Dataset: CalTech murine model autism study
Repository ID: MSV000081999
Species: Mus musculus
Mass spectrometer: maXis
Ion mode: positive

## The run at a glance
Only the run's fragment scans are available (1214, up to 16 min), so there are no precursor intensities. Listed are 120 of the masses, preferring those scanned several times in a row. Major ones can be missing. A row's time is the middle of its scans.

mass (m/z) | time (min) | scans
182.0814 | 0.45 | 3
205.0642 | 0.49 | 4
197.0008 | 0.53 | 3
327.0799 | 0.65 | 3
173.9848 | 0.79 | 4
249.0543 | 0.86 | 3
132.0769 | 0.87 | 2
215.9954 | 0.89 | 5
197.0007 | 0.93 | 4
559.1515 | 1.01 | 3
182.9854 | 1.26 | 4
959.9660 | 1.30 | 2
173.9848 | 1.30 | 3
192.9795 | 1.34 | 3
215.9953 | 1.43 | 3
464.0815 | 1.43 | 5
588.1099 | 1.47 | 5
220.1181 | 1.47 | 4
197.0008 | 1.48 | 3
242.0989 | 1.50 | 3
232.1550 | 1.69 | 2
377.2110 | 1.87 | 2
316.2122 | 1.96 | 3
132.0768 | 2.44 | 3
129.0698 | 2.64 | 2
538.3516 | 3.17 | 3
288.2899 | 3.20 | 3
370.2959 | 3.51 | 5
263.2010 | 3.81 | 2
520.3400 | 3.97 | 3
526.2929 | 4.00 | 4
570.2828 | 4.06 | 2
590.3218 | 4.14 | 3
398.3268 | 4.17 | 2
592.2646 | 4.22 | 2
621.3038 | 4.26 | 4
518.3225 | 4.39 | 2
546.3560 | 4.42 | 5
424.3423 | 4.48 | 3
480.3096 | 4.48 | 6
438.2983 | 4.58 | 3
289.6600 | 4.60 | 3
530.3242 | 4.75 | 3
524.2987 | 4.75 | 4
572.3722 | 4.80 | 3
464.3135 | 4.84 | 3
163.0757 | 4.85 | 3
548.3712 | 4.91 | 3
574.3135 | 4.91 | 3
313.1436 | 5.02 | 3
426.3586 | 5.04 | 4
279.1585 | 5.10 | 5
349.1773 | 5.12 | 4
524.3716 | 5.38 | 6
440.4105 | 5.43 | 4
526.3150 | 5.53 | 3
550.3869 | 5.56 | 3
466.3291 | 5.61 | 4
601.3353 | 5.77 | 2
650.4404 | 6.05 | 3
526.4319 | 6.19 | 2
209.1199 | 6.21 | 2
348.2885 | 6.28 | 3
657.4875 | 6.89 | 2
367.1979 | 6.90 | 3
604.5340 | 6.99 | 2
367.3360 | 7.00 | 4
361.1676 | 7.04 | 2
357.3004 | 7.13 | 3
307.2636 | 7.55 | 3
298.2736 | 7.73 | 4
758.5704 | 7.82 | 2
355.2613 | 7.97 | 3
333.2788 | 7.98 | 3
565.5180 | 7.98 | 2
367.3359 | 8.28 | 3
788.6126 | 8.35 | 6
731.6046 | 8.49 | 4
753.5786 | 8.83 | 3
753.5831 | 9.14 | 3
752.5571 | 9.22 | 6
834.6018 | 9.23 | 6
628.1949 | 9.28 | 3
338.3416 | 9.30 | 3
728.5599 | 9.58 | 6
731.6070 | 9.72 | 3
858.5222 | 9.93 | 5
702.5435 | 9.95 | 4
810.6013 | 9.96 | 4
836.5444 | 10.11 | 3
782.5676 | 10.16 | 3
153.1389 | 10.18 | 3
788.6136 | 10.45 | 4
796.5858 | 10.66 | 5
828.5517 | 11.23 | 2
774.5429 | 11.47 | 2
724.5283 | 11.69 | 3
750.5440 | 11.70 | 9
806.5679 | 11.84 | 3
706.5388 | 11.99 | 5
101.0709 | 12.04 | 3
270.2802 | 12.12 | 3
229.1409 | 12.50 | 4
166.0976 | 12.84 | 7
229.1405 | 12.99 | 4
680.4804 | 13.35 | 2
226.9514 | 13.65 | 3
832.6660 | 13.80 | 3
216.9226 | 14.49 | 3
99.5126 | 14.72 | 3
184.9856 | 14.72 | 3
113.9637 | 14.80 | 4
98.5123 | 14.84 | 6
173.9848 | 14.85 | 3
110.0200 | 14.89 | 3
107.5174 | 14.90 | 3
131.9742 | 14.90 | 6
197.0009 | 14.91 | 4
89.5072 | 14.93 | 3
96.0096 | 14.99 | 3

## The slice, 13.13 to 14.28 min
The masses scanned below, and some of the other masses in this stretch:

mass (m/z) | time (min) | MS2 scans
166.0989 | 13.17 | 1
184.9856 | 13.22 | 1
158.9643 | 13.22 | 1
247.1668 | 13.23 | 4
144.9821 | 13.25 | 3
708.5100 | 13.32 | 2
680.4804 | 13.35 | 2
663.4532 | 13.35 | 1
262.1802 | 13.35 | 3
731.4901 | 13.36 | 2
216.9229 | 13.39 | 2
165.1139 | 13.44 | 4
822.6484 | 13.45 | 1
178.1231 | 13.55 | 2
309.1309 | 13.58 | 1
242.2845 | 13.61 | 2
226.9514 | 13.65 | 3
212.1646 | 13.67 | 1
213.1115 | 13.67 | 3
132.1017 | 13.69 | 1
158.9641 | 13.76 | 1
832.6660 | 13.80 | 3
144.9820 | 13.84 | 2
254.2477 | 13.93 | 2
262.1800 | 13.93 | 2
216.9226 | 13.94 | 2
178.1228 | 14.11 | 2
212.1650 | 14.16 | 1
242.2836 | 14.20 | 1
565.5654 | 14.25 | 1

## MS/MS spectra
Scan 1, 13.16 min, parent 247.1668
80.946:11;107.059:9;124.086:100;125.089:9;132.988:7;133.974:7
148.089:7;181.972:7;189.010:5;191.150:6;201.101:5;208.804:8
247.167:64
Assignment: Tentative composition C12H19N6+. A better scan would help confirm this.

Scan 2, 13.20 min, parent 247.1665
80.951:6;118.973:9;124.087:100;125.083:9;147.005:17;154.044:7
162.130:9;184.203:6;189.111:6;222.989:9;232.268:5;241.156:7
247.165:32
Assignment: Tentative composition C12H19N6+. A better scan would help confirm this.
Annotated peaks:
  247.165: precursor
  125.083: C5H9N4+
  124.087: C6H10N3+

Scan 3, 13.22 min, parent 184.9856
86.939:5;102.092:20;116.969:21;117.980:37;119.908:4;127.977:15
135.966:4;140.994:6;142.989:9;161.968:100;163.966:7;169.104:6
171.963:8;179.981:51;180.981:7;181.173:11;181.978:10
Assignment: Likely inorganic or metal-containing ion.

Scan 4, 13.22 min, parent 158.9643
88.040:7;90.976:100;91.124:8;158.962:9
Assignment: Likely salt cluster ion. A better scan would help confirm this.

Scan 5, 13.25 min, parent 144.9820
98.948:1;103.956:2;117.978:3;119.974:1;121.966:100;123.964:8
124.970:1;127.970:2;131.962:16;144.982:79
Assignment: Likely inorganic or metal-containing ion.

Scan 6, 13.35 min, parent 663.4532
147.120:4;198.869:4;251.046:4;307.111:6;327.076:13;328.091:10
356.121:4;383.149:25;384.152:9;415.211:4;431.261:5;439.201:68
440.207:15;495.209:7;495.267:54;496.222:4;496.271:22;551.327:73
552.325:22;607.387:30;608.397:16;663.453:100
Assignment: Ion formula C42H64O4P+; adduct and structure open. A better scan would help confirm this.

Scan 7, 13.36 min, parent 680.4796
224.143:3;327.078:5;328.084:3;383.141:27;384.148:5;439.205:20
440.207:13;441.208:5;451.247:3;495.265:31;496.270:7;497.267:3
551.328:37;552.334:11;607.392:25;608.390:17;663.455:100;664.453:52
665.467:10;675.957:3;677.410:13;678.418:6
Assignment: Tentative composition C42H67NO4P+.
Annotated peaks:
  664.453: C41H63NO4P+
  663.455: C42H64O4P+
  608.390: C37H55NO4P+
  607.392: C38H56O4P+
  551.328: C34H48O4P+
  495.265: C30H40O4P+
  439.205: C26H32O4P+
  383.141: C22H24O4P+
  327.078: C18H16O4P+

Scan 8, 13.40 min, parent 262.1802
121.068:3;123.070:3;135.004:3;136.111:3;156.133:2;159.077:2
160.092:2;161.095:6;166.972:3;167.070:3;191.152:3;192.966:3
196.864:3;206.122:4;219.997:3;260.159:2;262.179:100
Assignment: Tentative composition C16H24NO2+. A better scan would help confirm this.

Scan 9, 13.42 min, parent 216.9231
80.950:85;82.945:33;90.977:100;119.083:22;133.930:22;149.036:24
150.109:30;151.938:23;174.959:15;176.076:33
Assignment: Likely salt cluster ion: C2O2ClF3Na3+. A better scan would help confirm this.

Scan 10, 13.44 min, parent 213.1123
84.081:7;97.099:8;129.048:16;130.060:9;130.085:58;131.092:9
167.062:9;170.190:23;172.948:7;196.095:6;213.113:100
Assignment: Tentative composition C12H13N4+. A better scan would help confirm this.

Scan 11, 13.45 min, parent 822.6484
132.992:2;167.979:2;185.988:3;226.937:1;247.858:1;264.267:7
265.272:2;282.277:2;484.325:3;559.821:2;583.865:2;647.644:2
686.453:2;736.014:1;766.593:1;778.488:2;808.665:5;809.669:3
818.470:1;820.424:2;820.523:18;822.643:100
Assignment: Tentative composition C46H89NNaO9+. This ion alone may not settle the call.

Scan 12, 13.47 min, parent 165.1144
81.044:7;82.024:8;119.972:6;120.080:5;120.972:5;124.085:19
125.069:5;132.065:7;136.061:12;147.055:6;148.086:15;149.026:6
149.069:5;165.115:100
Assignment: Tentative composition C8H13N4+. A better scan would help confirm this.

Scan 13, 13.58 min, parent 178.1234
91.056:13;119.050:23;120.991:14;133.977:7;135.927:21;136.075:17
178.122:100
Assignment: Ion formula C11H16NO+; adduct and structure open. A better scan would help confirm this.

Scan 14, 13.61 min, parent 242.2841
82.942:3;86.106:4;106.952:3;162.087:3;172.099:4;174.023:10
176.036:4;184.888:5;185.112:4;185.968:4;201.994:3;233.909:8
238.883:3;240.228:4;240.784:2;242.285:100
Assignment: Tentative composition C16H36N+.

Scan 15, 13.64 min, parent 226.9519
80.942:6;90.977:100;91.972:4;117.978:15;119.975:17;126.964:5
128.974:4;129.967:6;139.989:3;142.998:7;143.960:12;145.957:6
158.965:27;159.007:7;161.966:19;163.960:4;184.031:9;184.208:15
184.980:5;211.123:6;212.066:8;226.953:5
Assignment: Likely salt cluster ion.

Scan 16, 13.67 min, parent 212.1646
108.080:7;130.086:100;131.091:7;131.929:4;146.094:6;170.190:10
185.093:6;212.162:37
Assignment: Likely formula C12H21NO2 ([M+H]+, ion C12H22NO2+).
Possible structures for C12H21NO2 [M+H]+ (probability):
  0.15 1-(cyclohexylamino)cyclopentane-1-carboxylic acid, O=C(O)C1(NC2CCCCC2)CCCC1
  0.04 cyclohexyl piperidine-2-carboxylate, O=C(OC1CCCCC1)C1CCCCN1
  0.04 cyclohexyl piperidine-1-carboxylate, O=C(OC1CCCCC1)N1CCCCC1
  0.77 other
Annotated peaks:
  212.162: precursor
  130.086: C6H12NO2+
  108.080: C7H10N+

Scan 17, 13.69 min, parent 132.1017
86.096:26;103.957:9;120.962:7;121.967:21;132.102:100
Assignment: Likely formula C6H13NO2 ([M+H]+, ion C6H14NO2+).

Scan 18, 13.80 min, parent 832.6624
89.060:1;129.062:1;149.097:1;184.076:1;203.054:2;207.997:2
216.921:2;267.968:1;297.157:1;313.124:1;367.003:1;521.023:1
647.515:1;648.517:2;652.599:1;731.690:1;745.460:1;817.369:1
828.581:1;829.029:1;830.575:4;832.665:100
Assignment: Mass differences fit C6H12O6 to 652.599. By mass alone: 149.097 C10H13O+, 89.060 C4H9O2+. Commonly read as 89.060 (polyethylene glycol unit), though other structures fit.

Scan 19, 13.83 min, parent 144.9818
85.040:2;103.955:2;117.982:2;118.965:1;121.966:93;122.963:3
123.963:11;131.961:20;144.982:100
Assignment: Likely inorganic or metal-containing ion.

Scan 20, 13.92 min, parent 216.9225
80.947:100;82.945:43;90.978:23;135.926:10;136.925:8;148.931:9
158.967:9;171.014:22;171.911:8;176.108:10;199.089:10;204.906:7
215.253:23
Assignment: Likely salt cluster ion: C2O2ClF3Na3+.

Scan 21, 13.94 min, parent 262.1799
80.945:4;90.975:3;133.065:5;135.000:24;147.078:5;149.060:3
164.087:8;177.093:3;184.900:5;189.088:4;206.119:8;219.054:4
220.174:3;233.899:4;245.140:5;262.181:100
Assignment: Tentative composition C16H24NO2+.

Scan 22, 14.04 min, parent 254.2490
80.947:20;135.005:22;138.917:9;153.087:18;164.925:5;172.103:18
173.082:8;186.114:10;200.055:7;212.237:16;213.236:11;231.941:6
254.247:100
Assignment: Tentative composition C16H32NO+. A better scan would help confirm this.

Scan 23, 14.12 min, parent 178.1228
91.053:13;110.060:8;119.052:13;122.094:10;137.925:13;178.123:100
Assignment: Likely formula C11H15NO ([M+H]+, ion C11H16NO+).

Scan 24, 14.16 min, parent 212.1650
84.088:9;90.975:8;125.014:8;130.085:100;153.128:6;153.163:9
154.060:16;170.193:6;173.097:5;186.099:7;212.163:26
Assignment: Ion formula C12H22NO2+; adduct and structure open. A better scan would help confirm this.

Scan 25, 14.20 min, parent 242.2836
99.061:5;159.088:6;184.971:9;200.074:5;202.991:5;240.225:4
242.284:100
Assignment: Ion formula C16H36N+; adduct and structure open. A better scan would help confirm this.

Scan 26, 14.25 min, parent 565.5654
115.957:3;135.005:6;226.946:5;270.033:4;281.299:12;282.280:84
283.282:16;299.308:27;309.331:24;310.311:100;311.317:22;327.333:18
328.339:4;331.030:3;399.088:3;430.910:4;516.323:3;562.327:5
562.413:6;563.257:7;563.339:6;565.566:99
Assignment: [M+H]+ of C36H72N2O2; probably N-[2-(hexadecanoylamino)ethyl]octadecanamide, CCCCCCCCCCCCCCCCCC(=O)NCCNC(=O)CCCCCCCCCCCCCCC or a near isomer. A better scan would help confirm this.
Annotated peaks:
  565.566: precursor
  310.311: C20H40NO+
  299.308: C18H39N2O+
  282.280: C18H36NO+

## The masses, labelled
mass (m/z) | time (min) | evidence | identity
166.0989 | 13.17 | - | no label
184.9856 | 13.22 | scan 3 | probably an inorganic or metal-containing ion
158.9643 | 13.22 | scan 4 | probably a salt cluster ion
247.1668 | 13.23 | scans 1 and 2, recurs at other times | tentatively C12H19N6+ (perhaps background, or a peak's tail)
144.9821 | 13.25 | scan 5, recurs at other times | probably an inorganic or metal-containing ion (perhaps background, or a peak's tail)
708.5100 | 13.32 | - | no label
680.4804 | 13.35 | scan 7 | tentatively C42H67NO4P+
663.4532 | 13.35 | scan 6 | probably C42H64O4P+
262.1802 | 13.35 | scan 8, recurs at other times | tentatively C16H24NO2+ (perhaps background, or a peak's tail)
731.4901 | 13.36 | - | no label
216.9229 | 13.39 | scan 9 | probably a salt cluster ion
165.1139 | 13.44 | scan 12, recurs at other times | tentatively C8H13N4+ (perhaps background, or a peak's tail)
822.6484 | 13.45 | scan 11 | tentatively C46H89NNaO9+
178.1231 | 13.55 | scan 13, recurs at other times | probably C11H16NO+ (perhaps background, or a peak's tail)
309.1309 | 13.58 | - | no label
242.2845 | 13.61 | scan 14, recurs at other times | tentatively C16H36N+ (perhaps background, or a peak's tail)
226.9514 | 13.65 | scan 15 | probably a salt cluster ion
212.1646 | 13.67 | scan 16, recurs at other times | probably C12H21NO2 [M+H]+ (perhaps background, or a peak's tail)
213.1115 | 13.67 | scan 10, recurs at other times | tentatively C12H13N4+ (perhaps background, or a peak's tail)
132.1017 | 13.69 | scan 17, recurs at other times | probably C6H13NO2 [M+H]+ (perhaps background, or a peak's tail)
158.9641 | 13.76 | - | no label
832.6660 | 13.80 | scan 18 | no label
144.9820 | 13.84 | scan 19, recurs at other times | probably an inorganic or metal-containing ion (perhaps background, or a peak's tail)
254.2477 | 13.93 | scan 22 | tentatively C16H32NO+
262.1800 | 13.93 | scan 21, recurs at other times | tentatively C16H24NO2+ (perhaps background, or a peak's tail)
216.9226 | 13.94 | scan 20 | probably a salt cluster ion
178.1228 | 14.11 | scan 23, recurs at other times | probably C11H15NO [M+H]+ (perhaps background, or a peak's tail)
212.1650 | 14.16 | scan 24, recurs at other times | probably C12H22NO2+ (perhaps background, or a peak's tail)
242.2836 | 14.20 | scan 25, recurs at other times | probably C16H36N+ (perhaps background, or a peak's tail)
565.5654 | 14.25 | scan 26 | likely N-[2-(hexadecanoylamino)ethyl]octadecanamide or an isomer, C36H72N2O2 [M+H]+, usually a lab contaminant